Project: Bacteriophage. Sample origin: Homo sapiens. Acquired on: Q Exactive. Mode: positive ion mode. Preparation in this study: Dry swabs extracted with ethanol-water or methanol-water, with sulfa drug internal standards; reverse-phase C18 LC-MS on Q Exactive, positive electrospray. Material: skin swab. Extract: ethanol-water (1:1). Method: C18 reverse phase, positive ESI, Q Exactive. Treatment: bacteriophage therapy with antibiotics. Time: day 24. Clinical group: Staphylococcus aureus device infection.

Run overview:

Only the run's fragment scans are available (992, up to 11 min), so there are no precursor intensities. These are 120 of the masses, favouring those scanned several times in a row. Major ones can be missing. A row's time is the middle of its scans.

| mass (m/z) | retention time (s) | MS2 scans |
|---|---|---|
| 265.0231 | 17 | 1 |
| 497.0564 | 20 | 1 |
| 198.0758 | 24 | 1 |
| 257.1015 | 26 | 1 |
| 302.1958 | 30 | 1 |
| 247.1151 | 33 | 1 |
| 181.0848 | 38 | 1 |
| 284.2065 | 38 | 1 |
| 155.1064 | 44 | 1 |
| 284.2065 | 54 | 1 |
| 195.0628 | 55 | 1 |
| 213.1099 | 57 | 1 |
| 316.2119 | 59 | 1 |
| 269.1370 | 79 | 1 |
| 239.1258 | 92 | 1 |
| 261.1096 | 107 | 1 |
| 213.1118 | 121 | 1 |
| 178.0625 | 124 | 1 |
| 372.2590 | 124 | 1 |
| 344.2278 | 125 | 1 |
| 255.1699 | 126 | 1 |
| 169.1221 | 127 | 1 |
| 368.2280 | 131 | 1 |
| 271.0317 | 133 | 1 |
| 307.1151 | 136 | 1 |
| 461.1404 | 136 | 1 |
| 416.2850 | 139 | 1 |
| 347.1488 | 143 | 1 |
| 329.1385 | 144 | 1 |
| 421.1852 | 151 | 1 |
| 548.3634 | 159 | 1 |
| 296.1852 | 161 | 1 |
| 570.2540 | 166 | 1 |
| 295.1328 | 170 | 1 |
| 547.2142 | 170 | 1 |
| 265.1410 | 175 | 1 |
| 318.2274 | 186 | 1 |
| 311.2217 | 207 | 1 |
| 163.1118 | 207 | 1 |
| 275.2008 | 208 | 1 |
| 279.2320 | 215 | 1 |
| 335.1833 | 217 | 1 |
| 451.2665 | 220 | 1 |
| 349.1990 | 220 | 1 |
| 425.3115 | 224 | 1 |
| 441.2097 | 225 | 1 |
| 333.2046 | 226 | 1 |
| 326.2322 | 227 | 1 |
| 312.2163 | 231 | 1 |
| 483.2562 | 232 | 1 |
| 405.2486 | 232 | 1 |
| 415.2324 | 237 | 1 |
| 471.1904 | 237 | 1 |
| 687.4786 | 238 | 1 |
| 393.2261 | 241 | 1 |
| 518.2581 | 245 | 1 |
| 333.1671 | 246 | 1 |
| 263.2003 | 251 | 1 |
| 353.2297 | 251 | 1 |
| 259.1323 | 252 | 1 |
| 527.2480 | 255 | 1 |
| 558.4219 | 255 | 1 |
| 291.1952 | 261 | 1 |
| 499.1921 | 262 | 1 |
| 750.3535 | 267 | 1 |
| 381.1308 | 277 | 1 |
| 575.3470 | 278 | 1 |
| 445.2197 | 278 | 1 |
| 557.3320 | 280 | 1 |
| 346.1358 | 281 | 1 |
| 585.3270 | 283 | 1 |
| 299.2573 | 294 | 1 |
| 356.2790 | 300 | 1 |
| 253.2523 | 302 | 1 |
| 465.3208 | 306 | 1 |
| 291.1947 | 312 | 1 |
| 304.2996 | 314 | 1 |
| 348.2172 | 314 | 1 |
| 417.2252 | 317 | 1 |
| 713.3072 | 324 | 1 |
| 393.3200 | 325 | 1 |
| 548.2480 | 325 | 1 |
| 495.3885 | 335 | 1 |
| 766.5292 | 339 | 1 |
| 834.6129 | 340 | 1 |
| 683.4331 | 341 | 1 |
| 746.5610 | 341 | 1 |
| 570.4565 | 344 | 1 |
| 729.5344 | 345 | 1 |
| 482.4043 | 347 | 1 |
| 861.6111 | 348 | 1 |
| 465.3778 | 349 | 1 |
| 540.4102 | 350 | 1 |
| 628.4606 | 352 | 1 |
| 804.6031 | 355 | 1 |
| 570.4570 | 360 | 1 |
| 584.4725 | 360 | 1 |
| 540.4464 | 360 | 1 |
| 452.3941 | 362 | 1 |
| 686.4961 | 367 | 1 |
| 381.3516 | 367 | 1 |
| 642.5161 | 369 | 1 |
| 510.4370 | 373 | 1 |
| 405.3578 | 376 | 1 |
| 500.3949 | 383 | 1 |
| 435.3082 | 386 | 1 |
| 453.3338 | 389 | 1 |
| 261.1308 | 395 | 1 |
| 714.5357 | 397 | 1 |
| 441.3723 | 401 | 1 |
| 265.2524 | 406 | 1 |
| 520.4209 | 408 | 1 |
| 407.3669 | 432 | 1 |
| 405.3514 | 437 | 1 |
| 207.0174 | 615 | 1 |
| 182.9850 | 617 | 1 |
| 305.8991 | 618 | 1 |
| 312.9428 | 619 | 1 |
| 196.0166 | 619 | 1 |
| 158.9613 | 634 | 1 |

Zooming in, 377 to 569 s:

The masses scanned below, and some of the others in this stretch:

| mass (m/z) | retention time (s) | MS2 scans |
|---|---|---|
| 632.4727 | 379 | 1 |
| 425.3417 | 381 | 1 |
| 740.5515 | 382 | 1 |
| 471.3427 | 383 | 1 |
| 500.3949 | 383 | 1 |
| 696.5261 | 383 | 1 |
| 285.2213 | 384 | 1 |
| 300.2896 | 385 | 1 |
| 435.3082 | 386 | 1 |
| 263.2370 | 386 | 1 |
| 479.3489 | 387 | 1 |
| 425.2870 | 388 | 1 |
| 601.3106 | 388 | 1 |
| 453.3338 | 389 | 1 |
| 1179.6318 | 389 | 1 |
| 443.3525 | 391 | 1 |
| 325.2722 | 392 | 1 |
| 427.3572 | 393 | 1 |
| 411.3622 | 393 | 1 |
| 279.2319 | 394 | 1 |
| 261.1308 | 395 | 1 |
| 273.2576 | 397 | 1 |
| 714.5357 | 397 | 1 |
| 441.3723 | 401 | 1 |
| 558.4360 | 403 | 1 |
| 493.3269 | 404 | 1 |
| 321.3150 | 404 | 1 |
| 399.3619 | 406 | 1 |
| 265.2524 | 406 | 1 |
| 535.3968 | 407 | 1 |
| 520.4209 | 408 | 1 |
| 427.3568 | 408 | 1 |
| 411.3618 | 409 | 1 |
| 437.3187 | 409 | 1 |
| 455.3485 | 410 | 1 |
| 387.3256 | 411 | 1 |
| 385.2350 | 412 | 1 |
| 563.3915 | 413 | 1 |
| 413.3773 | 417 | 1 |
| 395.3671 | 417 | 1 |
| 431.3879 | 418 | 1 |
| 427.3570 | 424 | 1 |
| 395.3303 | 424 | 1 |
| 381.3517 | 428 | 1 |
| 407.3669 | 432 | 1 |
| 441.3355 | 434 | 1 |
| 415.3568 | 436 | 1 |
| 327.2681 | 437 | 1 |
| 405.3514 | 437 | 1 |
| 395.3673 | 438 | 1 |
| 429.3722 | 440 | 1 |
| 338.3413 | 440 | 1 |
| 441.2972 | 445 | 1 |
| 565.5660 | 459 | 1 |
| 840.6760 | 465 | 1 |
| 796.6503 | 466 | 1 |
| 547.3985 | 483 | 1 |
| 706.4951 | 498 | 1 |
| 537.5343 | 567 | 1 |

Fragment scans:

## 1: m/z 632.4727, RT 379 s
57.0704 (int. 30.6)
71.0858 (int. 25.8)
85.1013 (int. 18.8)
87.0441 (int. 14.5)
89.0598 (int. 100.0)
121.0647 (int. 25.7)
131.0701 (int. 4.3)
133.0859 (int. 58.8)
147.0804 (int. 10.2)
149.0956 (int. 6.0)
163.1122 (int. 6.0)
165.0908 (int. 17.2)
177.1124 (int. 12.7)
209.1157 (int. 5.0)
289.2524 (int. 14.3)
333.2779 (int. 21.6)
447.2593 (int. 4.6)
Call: Ion C34H66NO9+, likely [M+NH4]+ of C34H62O9; structure open. Estimated probability 0.97.
Assigned peaks:
- 57.0704 = C4H9+
- 71.0858 = C5H11+
- 85.1013 = C6H13+
- 87.0441 = C4H7O2+
- 121.0647 = C8H9O+
- 131.0701 = C6H11O3+
- 147.0804 = C10H11O+
- 149.0956 = C10H13O+
- 163.1122 = C11H15O+
- 165.0908 = C10H13O2+
- 289.2524 = C20H33O+
- 333.2779 = C22H37O2+
- 447.2593 = C22H39O9+

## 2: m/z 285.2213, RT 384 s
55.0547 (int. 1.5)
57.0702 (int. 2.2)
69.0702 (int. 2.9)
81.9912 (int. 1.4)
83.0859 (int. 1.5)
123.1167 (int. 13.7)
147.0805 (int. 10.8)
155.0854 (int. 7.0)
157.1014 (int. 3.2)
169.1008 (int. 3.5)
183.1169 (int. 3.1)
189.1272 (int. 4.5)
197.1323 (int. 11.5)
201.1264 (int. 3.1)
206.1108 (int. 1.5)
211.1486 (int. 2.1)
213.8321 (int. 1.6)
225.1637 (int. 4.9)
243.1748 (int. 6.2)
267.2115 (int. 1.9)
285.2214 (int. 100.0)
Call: Ion C20H29O+, likely [M+H]+ of C20H28O; structure open. Estimated probability 0.80. Class: Prenol lipids.
Assigned peaks:
- 55.0547 = C4H7+
- 57.0702 = C4H9+
- 69.0702 = C5H9+
- 83.0859 = C6H11+
- 123.1167 = C9H15+
- 147.0805 = C10H11O+
- 155.0854 = C12H11+
- 157.1014 = C12H13+
- 169.1008 = C13H13+
- 183.1169 = C14H15+
- 189.1272 = C13H17O+ (C7H12 lost)
- 197.1323 = C15H17+ (C5H12O lost)
- 211.1486 = C16H19+ (C4H10O lost)
- 225.1637 = C17H21+ (C3H8O lost)
- 243.1748 = C17H23O+ (C3H6 lost)
- 267.2115 = C20H27+ (H2O lost)
- 285.2214 = C20H29O+ (precursor)
Structure candidates for C20H28O [M+H]+, most likely first:
- 0.49 7-Dehydroabietanone, CC(C)c1ccc2c(c1)C(=O)CC1C(C)(C)CCCC21C
- 0.51 something else

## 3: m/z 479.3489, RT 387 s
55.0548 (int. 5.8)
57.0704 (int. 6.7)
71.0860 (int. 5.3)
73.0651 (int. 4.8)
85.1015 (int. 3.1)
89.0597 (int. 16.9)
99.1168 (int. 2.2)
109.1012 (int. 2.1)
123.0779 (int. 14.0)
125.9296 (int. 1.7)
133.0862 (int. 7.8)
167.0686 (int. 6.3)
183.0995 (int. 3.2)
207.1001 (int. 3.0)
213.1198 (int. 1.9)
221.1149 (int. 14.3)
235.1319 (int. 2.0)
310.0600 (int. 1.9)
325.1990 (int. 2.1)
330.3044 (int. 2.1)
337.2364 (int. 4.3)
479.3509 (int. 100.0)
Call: Ion formula C30H48NaO3+; adduct and structure open. Another ion of the same compound would help confirm this. Estimated probability 0.96.
Assigned peaks:
- 55.0548 = C4H7+
- 57.0704 = C4H9+
- 71.0860 = C5H11+
- 73.0651 = C4H9O+
- 85.1015 = C6H13+
- 99.1168 = C7H15+
- 109.1012 = C8H13+
- 123.0779 = C6H12NaO+
- 167.0686 = C7H12NaO3+
- 183.0995 = C8H16NaO3+
- 207.1001 = C10H16NaO3+
- 221.1149 = C11H18NaO3+
- 235.1319 = C14H19O3+
- 479.3509 = C30H48NaO3+ (precursor)

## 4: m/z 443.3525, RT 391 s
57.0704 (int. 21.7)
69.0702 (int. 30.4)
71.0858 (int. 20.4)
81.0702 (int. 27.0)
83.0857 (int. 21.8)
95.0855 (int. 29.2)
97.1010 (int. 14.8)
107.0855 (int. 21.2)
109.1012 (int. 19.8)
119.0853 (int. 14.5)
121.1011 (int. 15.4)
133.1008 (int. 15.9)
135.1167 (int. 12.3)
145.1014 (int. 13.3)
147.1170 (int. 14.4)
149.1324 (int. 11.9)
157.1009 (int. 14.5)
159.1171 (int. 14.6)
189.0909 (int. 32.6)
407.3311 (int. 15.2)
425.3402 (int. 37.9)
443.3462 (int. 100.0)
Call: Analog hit: 7alpha-Hydroxycholesterol | CC(C)CCCC(C)C1CCC2C3C(O)C=C4CC(O)CCC4(C)C3CCC12C | [M+H-H2O]+ | delta +58.0055 | +C2H2O2. That gives C29H47O3+. The formula is firmer than the structure.
Assigned peaks:
- 57.0704 = C4H9+
- 69.0702 = C5H9+
- 71.0858 = C5H11+
- 81.0702 = C6H9+
- 83.0857 = C6H11+
- 95.0855 = C7H11+
- 97.1010 = C7H13+
- 107.0855 = C8H11+
- 109.1012 = C8H13+
- 119.0853 = C9H11+
- 121.1011 = C9H13+
- 133.1008 = C10H13+
- 135.1167 = C10H15+
- 145.1014 = C11H13+
- 147.1170 = C11H15+
- 149.1324 = C11H17+
- 157.1009 = C12H13+
- 159.1171 = C12H15+
- 189.0909 = C12H13O2+
- 425.3402 = C29H45O2+ (H2O lost)

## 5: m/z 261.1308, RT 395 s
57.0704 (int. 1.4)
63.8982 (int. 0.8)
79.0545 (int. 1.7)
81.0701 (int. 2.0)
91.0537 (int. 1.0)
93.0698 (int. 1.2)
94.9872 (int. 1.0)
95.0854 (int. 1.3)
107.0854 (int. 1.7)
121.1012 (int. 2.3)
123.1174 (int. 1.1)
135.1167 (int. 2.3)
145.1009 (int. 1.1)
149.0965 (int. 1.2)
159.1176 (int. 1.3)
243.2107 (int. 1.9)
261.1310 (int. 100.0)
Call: Tentative composition C16H21OS+. Estimated probability 0.61.
Assigned peaks:
- 57.0704 = C4H9+
- 79.0545 = C6H7+
- 81.0701 = C6H9+
- 91.0537 = C7H7+
- 93.0698 = C7H9+
- 95.0854 = C7H11+
- 107.0854 = C8H11+
- 121.1012 = C9H13+
- 123.1174 = C9H15+
- 135.1167 = C10H15+
- 145.1009 = C11H13+
- 149.0965 = C10H13O+
- 159.1176 = C12H15+
- 261.1310 = C16H21OS+ (precursor)

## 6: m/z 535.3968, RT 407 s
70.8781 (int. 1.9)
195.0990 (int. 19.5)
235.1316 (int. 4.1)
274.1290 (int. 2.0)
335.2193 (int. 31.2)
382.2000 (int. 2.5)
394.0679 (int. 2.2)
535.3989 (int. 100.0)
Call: Ion C30H56NaO6+, likely [M+Na]+ of C30H56O6; structure open. Estimated probability 0.77.
Assigned peaks:
- 195.0990 = C9H16NaO3+
- 335.2193 = C18H32NaO4+
- 535.3989 = C30H56NaO6+ (precursor)

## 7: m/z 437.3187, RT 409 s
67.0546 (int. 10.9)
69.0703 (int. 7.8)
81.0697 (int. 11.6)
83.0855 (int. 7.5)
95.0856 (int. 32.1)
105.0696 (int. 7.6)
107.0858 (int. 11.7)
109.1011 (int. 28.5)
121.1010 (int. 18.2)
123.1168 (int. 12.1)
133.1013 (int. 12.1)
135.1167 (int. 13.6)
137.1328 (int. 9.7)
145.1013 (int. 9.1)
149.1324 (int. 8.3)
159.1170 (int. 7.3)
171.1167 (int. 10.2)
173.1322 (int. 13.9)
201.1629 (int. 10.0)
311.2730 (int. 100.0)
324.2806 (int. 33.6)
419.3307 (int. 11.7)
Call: Formula candidates: C33H41+ 0.10. Low-mass fragments fit 173.1322 C13H17+, 171.1167 C13H15+, 159.1170 C12H15+, 149.1324 C11H17+, 145.1013 C11H13+, 137.1328 C10H17+, 135.1167 C10H15+, 133.1013 C10H13+, 123.1168 C9H15+, 121.1010 C9H13+, 109.1011 C8H13+, 107.0858 C8H11+, 105.0696 C8H9+, 95.0856 C7H11+, 83.0855 C6H11+, 81.0697 C6H9+, 69.0703 C5H9+, 67.0546 C5H7+.

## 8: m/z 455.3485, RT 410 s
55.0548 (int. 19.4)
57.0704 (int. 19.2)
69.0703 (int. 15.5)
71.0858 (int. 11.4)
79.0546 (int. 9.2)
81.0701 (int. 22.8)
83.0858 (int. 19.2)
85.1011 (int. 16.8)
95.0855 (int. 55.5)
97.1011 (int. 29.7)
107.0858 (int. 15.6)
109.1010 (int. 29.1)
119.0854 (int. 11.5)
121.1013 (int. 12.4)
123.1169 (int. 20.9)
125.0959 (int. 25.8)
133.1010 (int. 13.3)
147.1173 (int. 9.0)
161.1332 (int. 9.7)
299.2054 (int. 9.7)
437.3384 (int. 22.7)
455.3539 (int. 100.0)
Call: Formula candidates: C25H47N2O5+ 0.89. If right, neutral C25H46N2O5, [M+H]+. If C25H47N2O5+: peaks explained: 437.3384 C25H45N2O4+, 161.1332 C12H17+, 147.1173 C11H15+, 133.1010 C10H13+, 125.0959 C8H13O+, 123.1169 C9H15+, 121.1013 C9H13+, 119.0854 C9H11+, 109.1010 C8H13+, 107.0858 C8H11+, 97.1011 C7H13+, 95.0855 C7H11+, 85.1011 C6H13+, 83.0858 C6H11+, 81.0701 C6H9+, 79.0546 C6H7+, 71.0858 C5H11+, 69.0703 C5H9+, 57.0704 C4H9+, 55.0548 C4H7+. Mass differences fit H2O to 437.3384.

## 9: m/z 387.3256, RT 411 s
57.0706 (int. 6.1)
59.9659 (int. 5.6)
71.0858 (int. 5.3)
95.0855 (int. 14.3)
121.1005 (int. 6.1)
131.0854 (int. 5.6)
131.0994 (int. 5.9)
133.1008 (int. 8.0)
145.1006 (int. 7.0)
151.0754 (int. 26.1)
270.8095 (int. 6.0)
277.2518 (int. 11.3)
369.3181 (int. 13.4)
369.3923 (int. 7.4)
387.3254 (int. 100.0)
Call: Tentative composition C26H43O2+. Estimated probability 0.81.
Assigned peaks:
- 57.0706 = C4H9+
- 71.0858 = C5H11+
- 95.0855 = C7H11+
- 121.1005 = C9H13+
- 131.0854 = C10H11+
- 133.1008 = C10H13+
- 145.1006 = C11H13+
- 151.0754 = C9H11O2+
- 277.2518 = C19H33O+
- 387.3254 = C26H43O2+ (precursor)
Structure candidates for C26H42O2 [M+H]+, most likely first:
- 0.34 1-Phenyl-1,3-eicosanedione, CCCCCCCCCCCCCCCCCC(=O)CC(=O)c1ccccc1
- 0.10 CC(CCC1(O)CC1)C1CCC2C3CC=C4CC(O)CCC4(C)C3CCC12C
- 0.03 CC(C)CC1OC1CC1CCC2C3CC=C4CC(O)CCC4(C)C3CCC12C
- 0.53 something else

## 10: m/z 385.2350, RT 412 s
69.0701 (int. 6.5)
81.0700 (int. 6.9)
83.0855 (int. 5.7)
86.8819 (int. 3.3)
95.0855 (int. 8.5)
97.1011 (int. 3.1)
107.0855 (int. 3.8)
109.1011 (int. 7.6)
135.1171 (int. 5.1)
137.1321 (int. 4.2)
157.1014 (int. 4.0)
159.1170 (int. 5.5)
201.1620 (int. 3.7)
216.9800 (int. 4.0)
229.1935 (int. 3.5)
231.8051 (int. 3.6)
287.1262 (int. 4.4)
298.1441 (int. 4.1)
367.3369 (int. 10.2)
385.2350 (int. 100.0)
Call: Ion C22H34NaO4+, likely [M+Na]+ of C22H34O4; structure open. A better scan would help confirm this. Estimated probability 0.79.
Assigned peaks:
- 69.0701 = C5H9+
- 81.0700 = C6H9+
- 83.0855 = C6H11+
- 95.0855 = C7H11+
- 97.1011 = C7H13+
- 107.0855 = C8H11+
- 109.1011 = C8H13+
- 135.1171 = C10H15+
- 137.1321 = C10H17+
- 157.1014 = C12H13+
- 159.1170 = C12H15+
- 287.1262 = C15H20NaO4+ (C7H14 lost)
- 385.2350 = C22H34NaO4+ (precursor)
Structure candidates for C22H34O4 [M+Na]+, most likely first:
- 0.09 Diheptyl phthalate, CCCCCCCOC(=O)c1ccccc1C(=O)OCCCCCCC
- 0.06 diheptyl benzene-1,4-dicarboxylate, CCCCCCCOC(=O)c1ccc(C(=O)OCCCCCCC)cc1
- 0.04 Diisoheptyl phthalate, CC(C)CCCCOC(=O)c1ccccc1C(=O)OCCCCC(C)C
- 0.81 something else

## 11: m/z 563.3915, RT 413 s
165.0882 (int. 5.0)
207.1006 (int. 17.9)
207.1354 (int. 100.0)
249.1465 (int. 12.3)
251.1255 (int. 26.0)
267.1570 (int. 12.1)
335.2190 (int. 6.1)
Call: Not annotated.

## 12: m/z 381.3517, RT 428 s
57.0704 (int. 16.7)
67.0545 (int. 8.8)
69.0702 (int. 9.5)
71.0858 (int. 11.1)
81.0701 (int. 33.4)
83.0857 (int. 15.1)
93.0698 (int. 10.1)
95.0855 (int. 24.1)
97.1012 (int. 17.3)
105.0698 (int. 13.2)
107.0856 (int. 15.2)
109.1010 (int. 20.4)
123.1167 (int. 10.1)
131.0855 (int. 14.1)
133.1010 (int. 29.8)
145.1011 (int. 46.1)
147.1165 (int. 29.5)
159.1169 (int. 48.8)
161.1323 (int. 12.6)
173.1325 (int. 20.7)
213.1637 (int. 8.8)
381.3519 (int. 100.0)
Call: Ion C28H45+, likely [M+H-2H2O]+ of C28H48O2; structure open. Estimated probability 0.83. Class: Steroids and steroid derivatives.
Assigned peaks:
- 57.0704 = C4H9+
- 67.0545 = C5H7+
- 69.0702 = C5H9+
- 71.0858 = C5H11+
- 81.0701 = C6H9+
- 83.0857 = C6H11+
- 93.0698 = C7H9+
- 95.0855 = C7H11+
- 97.1012 = C7H13+
- 105.0698 = C8H9+
- 107.0856 = C8H11+
- 109.1010 = C8H13+
- 123.1167 = C9H15+
- 131.0855 = C10H11+
- 133.1010 = C10H13+
- 145.1011 = C11H13+
- 147.1165 = C11H15+
- 159.1169 = C12H15+
- 161.1323 = C12H17+
- 173.1325 = C13H17+
- 213.1637 = C16H21+
- 381.3519 = C28H45+ (precursor)

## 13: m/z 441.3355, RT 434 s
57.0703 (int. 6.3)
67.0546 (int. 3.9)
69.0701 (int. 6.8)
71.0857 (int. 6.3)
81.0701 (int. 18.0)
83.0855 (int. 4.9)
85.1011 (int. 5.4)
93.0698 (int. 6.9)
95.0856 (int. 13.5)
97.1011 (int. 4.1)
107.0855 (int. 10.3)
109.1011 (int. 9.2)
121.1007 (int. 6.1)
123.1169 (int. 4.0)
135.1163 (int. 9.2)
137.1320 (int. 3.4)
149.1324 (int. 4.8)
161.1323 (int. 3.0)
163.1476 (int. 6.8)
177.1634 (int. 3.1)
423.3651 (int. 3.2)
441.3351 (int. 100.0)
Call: Tentative composition C29H45O3+. A better scan would help confirm this. Estimated probability 0.85.
Assigned peaks:
- 57.0703 = C4H9+
- 67.0546 = C5H7+
- 69.0701 = C5H9+
- 71.0857 = C5H11+
- 81.0701 = C6H9+
- 83.0855 = C6H11+
- 85.1011 = C6H13+
- 93.0698 = C7H9+
- 95.0856 = C7H11+
- 97.1011 = C7H13+
- 107.0855 = C8H11+
- 109.1011 = C8H13+
- 121.1007 = C9H13+
- 123.1169 = C9H15+
- 135.1163 = C10H15+
- 137.1320 = C10H17+
- 149.1324 = C11H17+
- 161.1323 = C12H17+
- 163.1476 = C12H19+
- 177.1634 = C13H21+
- 441.3351 = C29H45O3+ (precursor)

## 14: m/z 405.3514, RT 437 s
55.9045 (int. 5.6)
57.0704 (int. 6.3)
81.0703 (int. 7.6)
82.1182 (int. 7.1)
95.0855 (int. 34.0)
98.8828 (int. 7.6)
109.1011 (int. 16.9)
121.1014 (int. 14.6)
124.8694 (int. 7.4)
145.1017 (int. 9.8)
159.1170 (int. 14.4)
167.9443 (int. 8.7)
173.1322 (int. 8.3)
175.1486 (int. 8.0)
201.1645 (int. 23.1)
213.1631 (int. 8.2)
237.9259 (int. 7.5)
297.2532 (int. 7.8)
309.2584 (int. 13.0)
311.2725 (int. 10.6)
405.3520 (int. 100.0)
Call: Tentative composition C30H45+. Estimated probability 0.77.
Assigned peaks:
- 57.0704 = C4H9+
- 81.0703 = C6H9+
- 95.0855 = C7H11+
- 109.1011 = C8H13+
- 121.1014 = C9H13+
- 145.1017 = C11H13+
- 159.1170 = C12H15+
- 173.1322 = C13H17+
- 175.1486 = C13H19+
- 201.1645 = C15H21+
- 213.1631 = C16H21+
- 309.2584 = C23H33+ (C7H12 lost)
- 311.2725 = C23H35+ (C7H10 lost)
- 405.3520 = C30H45+ (precursor)

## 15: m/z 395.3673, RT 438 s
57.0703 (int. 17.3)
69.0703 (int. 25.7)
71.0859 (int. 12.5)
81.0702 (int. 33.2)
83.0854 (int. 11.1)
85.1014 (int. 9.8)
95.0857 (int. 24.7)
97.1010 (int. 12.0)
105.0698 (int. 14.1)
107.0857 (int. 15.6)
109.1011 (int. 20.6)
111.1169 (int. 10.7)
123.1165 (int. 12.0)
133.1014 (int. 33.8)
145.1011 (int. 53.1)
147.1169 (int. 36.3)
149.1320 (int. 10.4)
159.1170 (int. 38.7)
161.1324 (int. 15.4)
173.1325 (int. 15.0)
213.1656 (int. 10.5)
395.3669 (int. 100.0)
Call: Ion C29H47+, likely [M+H-2H2O]+ of C29H50O2; structure open. Estimated probability 0.87. Class: Steroids and steroid derivatives.
Assigned peaks:
- 57.0703 = C4H9+
- 69.0703 = C5H9+
- 71.0859 = C5H11+
- 81.0702 = C6H9+
- 83.0854 = C6H11+
- 85.1014 = C6H13+
- 95.0857 = C7H11+
- 97.1010 = C7H13+
- 105.0698 = C8H9+
- 107.0857 = C8H11+
- 109.1011 = C8H13+
- 111.1169 = C8H15+
- 123.1165 = C9H15+
- 133.1014 = C10H13+
- 145.1011 = C11H13+
- 147.1169 = C11H15+
- 149.1320 = C11H17+
- 159.1170 = C12H15+
- 161.1324 = C12H17+
- 173.1325 = C13H17+
- 395.3669 = C29H47+ (precursor)

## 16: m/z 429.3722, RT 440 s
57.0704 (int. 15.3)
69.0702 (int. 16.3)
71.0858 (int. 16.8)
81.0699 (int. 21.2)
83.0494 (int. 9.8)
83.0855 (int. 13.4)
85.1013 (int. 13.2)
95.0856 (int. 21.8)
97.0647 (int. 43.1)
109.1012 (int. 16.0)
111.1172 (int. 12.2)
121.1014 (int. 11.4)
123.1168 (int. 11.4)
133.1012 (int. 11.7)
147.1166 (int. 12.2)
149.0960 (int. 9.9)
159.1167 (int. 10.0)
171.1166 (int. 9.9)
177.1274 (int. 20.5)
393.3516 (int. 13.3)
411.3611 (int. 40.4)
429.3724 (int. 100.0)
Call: [M+H]+ of C29H48O2; a weak lead is 6alpha-hydroxystigmast-4-en-3-one, CCC(CCC(C)C1CCC2C3CC(O)C4=CC(=O)CCC4(C)C3CCC12C)C(C)C or something close to it. Estimated probability 0.50. Class: Steroids and steroid derivatives.
Assigned peaks:
- 57.0704 = C4H9+
- 69.0702 = C5H9+
- 71.0858 = C5H11+
- 81.0699 = C6H9+
- 83.0494 = C5H7O+
- 83.0855 = C6H11+
- 85.1013 = C6H13+
- 95.0856 = C7H11+
- 97.0647 = C6H9O+
- 109.1012 = C8H13+
- 111.1172 = C8H15+
- 121.1014 = C9H13+
- 123.1168 = C9H15+
- 133.1012 = C10H13+
- 147.1166 = C11H15+
- 149.0960 = C10H13O+
- 159.1167 = C12H15+
- 171.1166 = C13H15+
- 177.1274 = C12H17O+
- 393.3516 = C29H45+ (2 H2O lost)
- 411.3611 = C29H47O+ (H2O lost)
- 429.3724 = C29H49O2+ (precursor)
Structure candidates for C29H48O2 [M+H]+, most likely first:
- 0.42 6alpha-hydroxystigmast-4-en-3-one, CCC(CCC(C)C1CCC2C3CC(O)C4=CC(=O)CCC4(C)C3CCC12C)C(C)C
- 0.04 7b-hydroxystigmast-4-en-3-one, CCC(CCC(C)C1CCC2C3C(O)CC4=CC(=O)CCC4(C)C3CCC12C)C(C)C
- 0.54 something else

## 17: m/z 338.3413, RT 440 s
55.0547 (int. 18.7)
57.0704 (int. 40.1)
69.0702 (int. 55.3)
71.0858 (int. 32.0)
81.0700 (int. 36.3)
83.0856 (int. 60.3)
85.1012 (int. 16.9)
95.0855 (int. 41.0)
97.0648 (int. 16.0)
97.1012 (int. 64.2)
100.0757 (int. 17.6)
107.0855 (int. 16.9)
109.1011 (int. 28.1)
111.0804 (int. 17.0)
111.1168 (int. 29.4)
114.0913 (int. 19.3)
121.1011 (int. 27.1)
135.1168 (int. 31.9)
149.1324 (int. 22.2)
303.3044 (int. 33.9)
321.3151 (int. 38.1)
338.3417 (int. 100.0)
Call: Ion C22H44NO+, likely [M+H]+ of C22H43NO; structure open. Estimated probability 0.96. Class: Fatty Acyls.
Assigned peaks:
- 55.0547 = C4H7+
- 57.0704 = C4H9+
- 69.0702 = C5H9+
- 71.0858 = C5H11+
- 81.0700 = C6H9+
- 83.0856 = C6H11+
- 85.1012 = C6H13+
- 95.0855 = C7H11+
- 97.0648 = C6H9O+
- 97.1012 = C7H13+
- 100.0757 = C5H10NO+
- 107.0855 = C8H11+
- 109.1011 = C8H13+
- 111.0804 = C7H11O+
- 111.1168 = C8H15+
- 114.0913 = C6H12NO+
- 121.1011 = C9H13+
- 135.1168 = C10H15+
- 149.1324 = C11H17+
- 303.3044 = C22H39+ (H2O + NH3 lost)
- 321.3151 = C22H41O+ (NH3 lost)
- 338.3417 = C22H44NO+ (precursor)

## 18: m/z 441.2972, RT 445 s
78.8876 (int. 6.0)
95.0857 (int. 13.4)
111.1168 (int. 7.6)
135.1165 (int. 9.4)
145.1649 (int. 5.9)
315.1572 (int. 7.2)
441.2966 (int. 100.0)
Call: [M+Na]+ of C26H42O4; a weak lead is Diisononyl phthalate, CC(C)CCCCCCOC(=O)c1ccccc1C(=O)OCCCCCCC(C)C or something close to it. Estimated probability 0.61.
Assigned peaks:
- 95.0857 = C7H11+
- 111.1168 = C8H15+
- 135.1165 = C10H15+
- 315.1572 = C17H24NaO4+
- 441.2966 = C26H42NaO4+ (precursor)

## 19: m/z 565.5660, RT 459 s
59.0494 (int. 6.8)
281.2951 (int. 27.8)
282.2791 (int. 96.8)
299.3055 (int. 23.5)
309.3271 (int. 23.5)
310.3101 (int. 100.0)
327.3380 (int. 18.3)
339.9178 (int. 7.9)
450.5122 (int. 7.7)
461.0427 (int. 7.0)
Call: [M+H]+ of C36H72N2O2; probably N-[2-(hexadecanoylamino)ethyl]octadecanamide, CCCCCCCCCCCCCCCCCC(=O)NCCNC(=O)CCCCCCCCCCCCCCC or a near isomer. Estimated probability 0.73. Class: Fatty Acyls.
Assigned peaks:
- 59.0494 = C3H7O+
- 281.2951 = C18H37N2+
- 282.2791 = C18H36NO+
- 299.3055 = C18H39N2O+
- 309.3271 = C20H41N2+
- 310.3101 = C20H40NO+
- 327.3380 = C20H43N2O+

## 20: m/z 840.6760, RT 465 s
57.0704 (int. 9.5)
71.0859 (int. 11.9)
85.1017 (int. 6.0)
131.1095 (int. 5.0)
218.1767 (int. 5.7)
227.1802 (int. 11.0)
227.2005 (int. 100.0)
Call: [M+NH4]+ of C45H90O12; probably CCCCCCCCCCCCCOCCOCCOCCOCCOCCOCCOCCOCCOCCOCCOC(=O)CCCCCCCCCCC or a near isomer. Estimated probability 0.70.
Assigned peaks:
- 57.0704 = C4H9+
- 71.0859 = C5H11+
- 85.1017 = C6H13+
- 227.1802 = C17H23+
- 227.2005 = C14H27O2+

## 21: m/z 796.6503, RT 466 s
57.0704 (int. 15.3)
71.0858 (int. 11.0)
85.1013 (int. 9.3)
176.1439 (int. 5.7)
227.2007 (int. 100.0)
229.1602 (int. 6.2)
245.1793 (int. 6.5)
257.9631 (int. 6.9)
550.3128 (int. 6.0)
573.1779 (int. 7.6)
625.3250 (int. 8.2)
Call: [M+NH4]+ of C43H86O11; probably CCCCCCCCCCCCCOCCOCCOCCOCCOCCOCCOCCOCCOCCOC(=O)CCCCCCCCCCC or a near isomer. Estimated probability 0.73. Class: Fatty Acyls.
Assigned peaks:
- 57.0704 = C4H9+
- 71.0858 = C5H11+
- 85.1013 = C6H13+
- 176.1439 = C12H18N+
- 227.2007 = C14H27O2+

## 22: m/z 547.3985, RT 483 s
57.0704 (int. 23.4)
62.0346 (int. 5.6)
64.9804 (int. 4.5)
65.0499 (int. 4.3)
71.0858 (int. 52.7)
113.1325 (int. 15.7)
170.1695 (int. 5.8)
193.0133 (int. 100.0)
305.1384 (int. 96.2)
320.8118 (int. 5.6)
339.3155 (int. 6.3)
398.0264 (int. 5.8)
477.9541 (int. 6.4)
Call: Ion C33H55O6+, likely [M+H]+ of C33H54O6; structure open. Estimated probability 0.99.
Assigned peaks:
- 57.0704 = C4H9+
- 71.0858 = C5H11+
- 113.1325 = C8H17+
- 193.0133 = C9H5O5+
- 305.1384 = C17H21O5+

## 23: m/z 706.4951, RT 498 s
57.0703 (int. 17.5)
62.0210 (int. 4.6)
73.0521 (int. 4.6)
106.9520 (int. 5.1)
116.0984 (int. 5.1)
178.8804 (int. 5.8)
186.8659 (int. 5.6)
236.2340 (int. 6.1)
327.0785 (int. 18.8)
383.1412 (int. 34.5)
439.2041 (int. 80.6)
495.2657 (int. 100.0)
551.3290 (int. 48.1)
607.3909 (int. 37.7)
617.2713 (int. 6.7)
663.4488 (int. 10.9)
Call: Formula candidates: C44H69NO4P+ 0.27. Low-mass fragments fit 57.0703 C4H9+.

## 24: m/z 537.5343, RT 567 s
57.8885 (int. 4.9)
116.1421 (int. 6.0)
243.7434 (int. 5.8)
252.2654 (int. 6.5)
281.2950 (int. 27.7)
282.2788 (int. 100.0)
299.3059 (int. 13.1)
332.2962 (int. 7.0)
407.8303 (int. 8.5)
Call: [M+H]+ of C34H68N2O2; probably N-[2-(hexadecanoylamino)ethyl]hexadecanamide, CCCCCCCCCCCCCCCC(=O)NCCNC(=O)CCCCCCCCCCCCCCC or a near isomer. Estimated probability 0.71. Class: Fatty Acyls.
Assigned peaks:
- 281.2950 = C18H37N2+
- 282.2788 = C18H36NO+
- 299.3059 = C18H39N2O+

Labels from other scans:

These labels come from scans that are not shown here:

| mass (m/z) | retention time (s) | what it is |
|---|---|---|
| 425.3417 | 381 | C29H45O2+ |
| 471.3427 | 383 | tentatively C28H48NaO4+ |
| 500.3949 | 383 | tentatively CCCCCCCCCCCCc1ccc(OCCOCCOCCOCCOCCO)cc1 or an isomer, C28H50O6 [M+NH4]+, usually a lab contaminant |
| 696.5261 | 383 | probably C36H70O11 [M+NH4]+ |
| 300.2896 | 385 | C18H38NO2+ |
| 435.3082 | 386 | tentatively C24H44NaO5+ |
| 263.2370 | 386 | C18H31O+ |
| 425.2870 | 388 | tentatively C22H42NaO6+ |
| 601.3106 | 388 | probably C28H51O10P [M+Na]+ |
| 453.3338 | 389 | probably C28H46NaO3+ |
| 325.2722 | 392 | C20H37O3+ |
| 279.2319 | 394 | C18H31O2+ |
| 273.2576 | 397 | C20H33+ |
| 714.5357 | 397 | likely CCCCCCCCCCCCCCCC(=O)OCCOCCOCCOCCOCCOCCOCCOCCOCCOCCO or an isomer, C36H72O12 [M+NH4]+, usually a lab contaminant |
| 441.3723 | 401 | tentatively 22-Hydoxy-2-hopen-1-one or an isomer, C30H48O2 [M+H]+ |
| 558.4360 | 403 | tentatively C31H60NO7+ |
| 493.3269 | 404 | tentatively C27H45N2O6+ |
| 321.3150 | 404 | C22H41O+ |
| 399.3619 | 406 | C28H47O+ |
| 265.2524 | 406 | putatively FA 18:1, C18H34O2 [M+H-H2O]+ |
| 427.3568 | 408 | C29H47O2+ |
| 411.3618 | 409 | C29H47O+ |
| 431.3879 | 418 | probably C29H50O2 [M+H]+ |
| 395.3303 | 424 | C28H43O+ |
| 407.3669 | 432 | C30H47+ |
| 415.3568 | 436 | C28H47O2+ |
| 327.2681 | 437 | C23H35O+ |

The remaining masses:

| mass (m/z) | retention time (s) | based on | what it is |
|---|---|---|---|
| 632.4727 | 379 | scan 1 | probably C34H62O9 [M+NH4]+ |
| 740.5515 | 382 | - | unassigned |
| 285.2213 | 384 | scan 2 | probably C20H28O [M+H]+ |
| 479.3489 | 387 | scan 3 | probably C30H48NaO3+ |
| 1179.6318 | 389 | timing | probably [2M+Na]+ of the molecule that gives 601.3106 (C28H51O10P) |
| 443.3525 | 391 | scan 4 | C29H47O3+ |
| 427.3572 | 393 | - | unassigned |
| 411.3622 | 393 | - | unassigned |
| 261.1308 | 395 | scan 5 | tentatively C16H21OS+ |
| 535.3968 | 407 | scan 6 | probably C30H56O6 [M+Na]+ |
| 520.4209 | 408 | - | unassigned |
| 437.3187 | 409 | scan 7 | unassigned |
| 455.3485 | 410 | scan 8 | unassigned |
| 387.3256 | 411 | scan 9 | tentatively C26H43O2+ |
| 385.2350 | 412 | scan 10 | probably C22H34O4 [M+Na]+ |
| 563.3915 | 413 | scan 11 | unassigned |
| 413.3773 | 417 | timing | probably [M+H-H2O]+ of the molecule that gives 431.3879 (C29H50O2) |
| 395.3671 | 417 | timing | probably [M+H-2H2O]+ of the molecule that gives 431.3879 (C29H50O2) |
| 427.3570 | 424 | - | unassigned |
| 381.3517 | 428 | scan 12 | probably C28H48O2 [M+H-2H2O]+ |
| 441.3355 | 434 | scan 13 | tentatively C29H45O3+ |
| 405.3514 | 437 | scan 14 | tentatively C30H45+ |
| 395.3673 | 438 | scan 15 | probably C29H50O2 [M+H-2H2O]+ |
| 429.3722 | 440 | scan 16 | tentatively 6alpha-hydroxystigmast-4-en-3-one or an isomer, C29H48O2 [M+H]+ |
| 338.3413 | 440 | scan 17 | probably C22H43NO [M+H]+ |
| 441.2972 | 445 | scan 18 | tentatively Diisononyl phthalate or an isomer, C26H42O4 [M+Na]+, usually a lab contaminant |
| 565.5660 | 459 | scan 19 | likely N-[2-(hexadecanoylamino)ethyl]octadecanamide or an isomer, C36H72N2O2 [M+H]+, usually a lab contaminant |
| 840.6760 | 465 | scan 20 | likely CCCCCCCCCCCCCOCCOCCOCCOCCOCCOCCOCCOCCOCCOCCOC(=O)CCCCCCCCCCC or an isomer, C45H90O12 [M+NH4]+, usually a lab contaminant |
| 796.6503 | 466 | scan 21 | likely CCCCCCCCCCCCCOCCOCCOCCOCCOCCOCCOCCOCCOCCOC(=O)CCCCCCCCCCC or an isomer, C43H86O11 [M+NH4]+, usually a lab contaminant |
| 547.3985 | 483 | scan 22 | probably C33H54O6 [M+H]+ |
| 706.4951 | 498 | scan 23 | unassigned |
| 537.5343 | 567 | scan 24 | likely N-[2-(hexadecanoylamino)ethyl]hexadecanamide or an isomer, C34H68N2O2 [M+H]+, usually a lab contaminant |

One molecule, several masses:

- At 388 s, 2 masses probably come from one molecule, C28H51O10P: 601.3106 [M+Na]+ and 1179.6318 [2M+Na]+.
- At 418 s, 3 masses probably come from one molecule, C29H50O2: 431.3879 [M+H]+, 413.3773 [M+H-H2O]+ and 395.3671 [M+H-2H2O]+.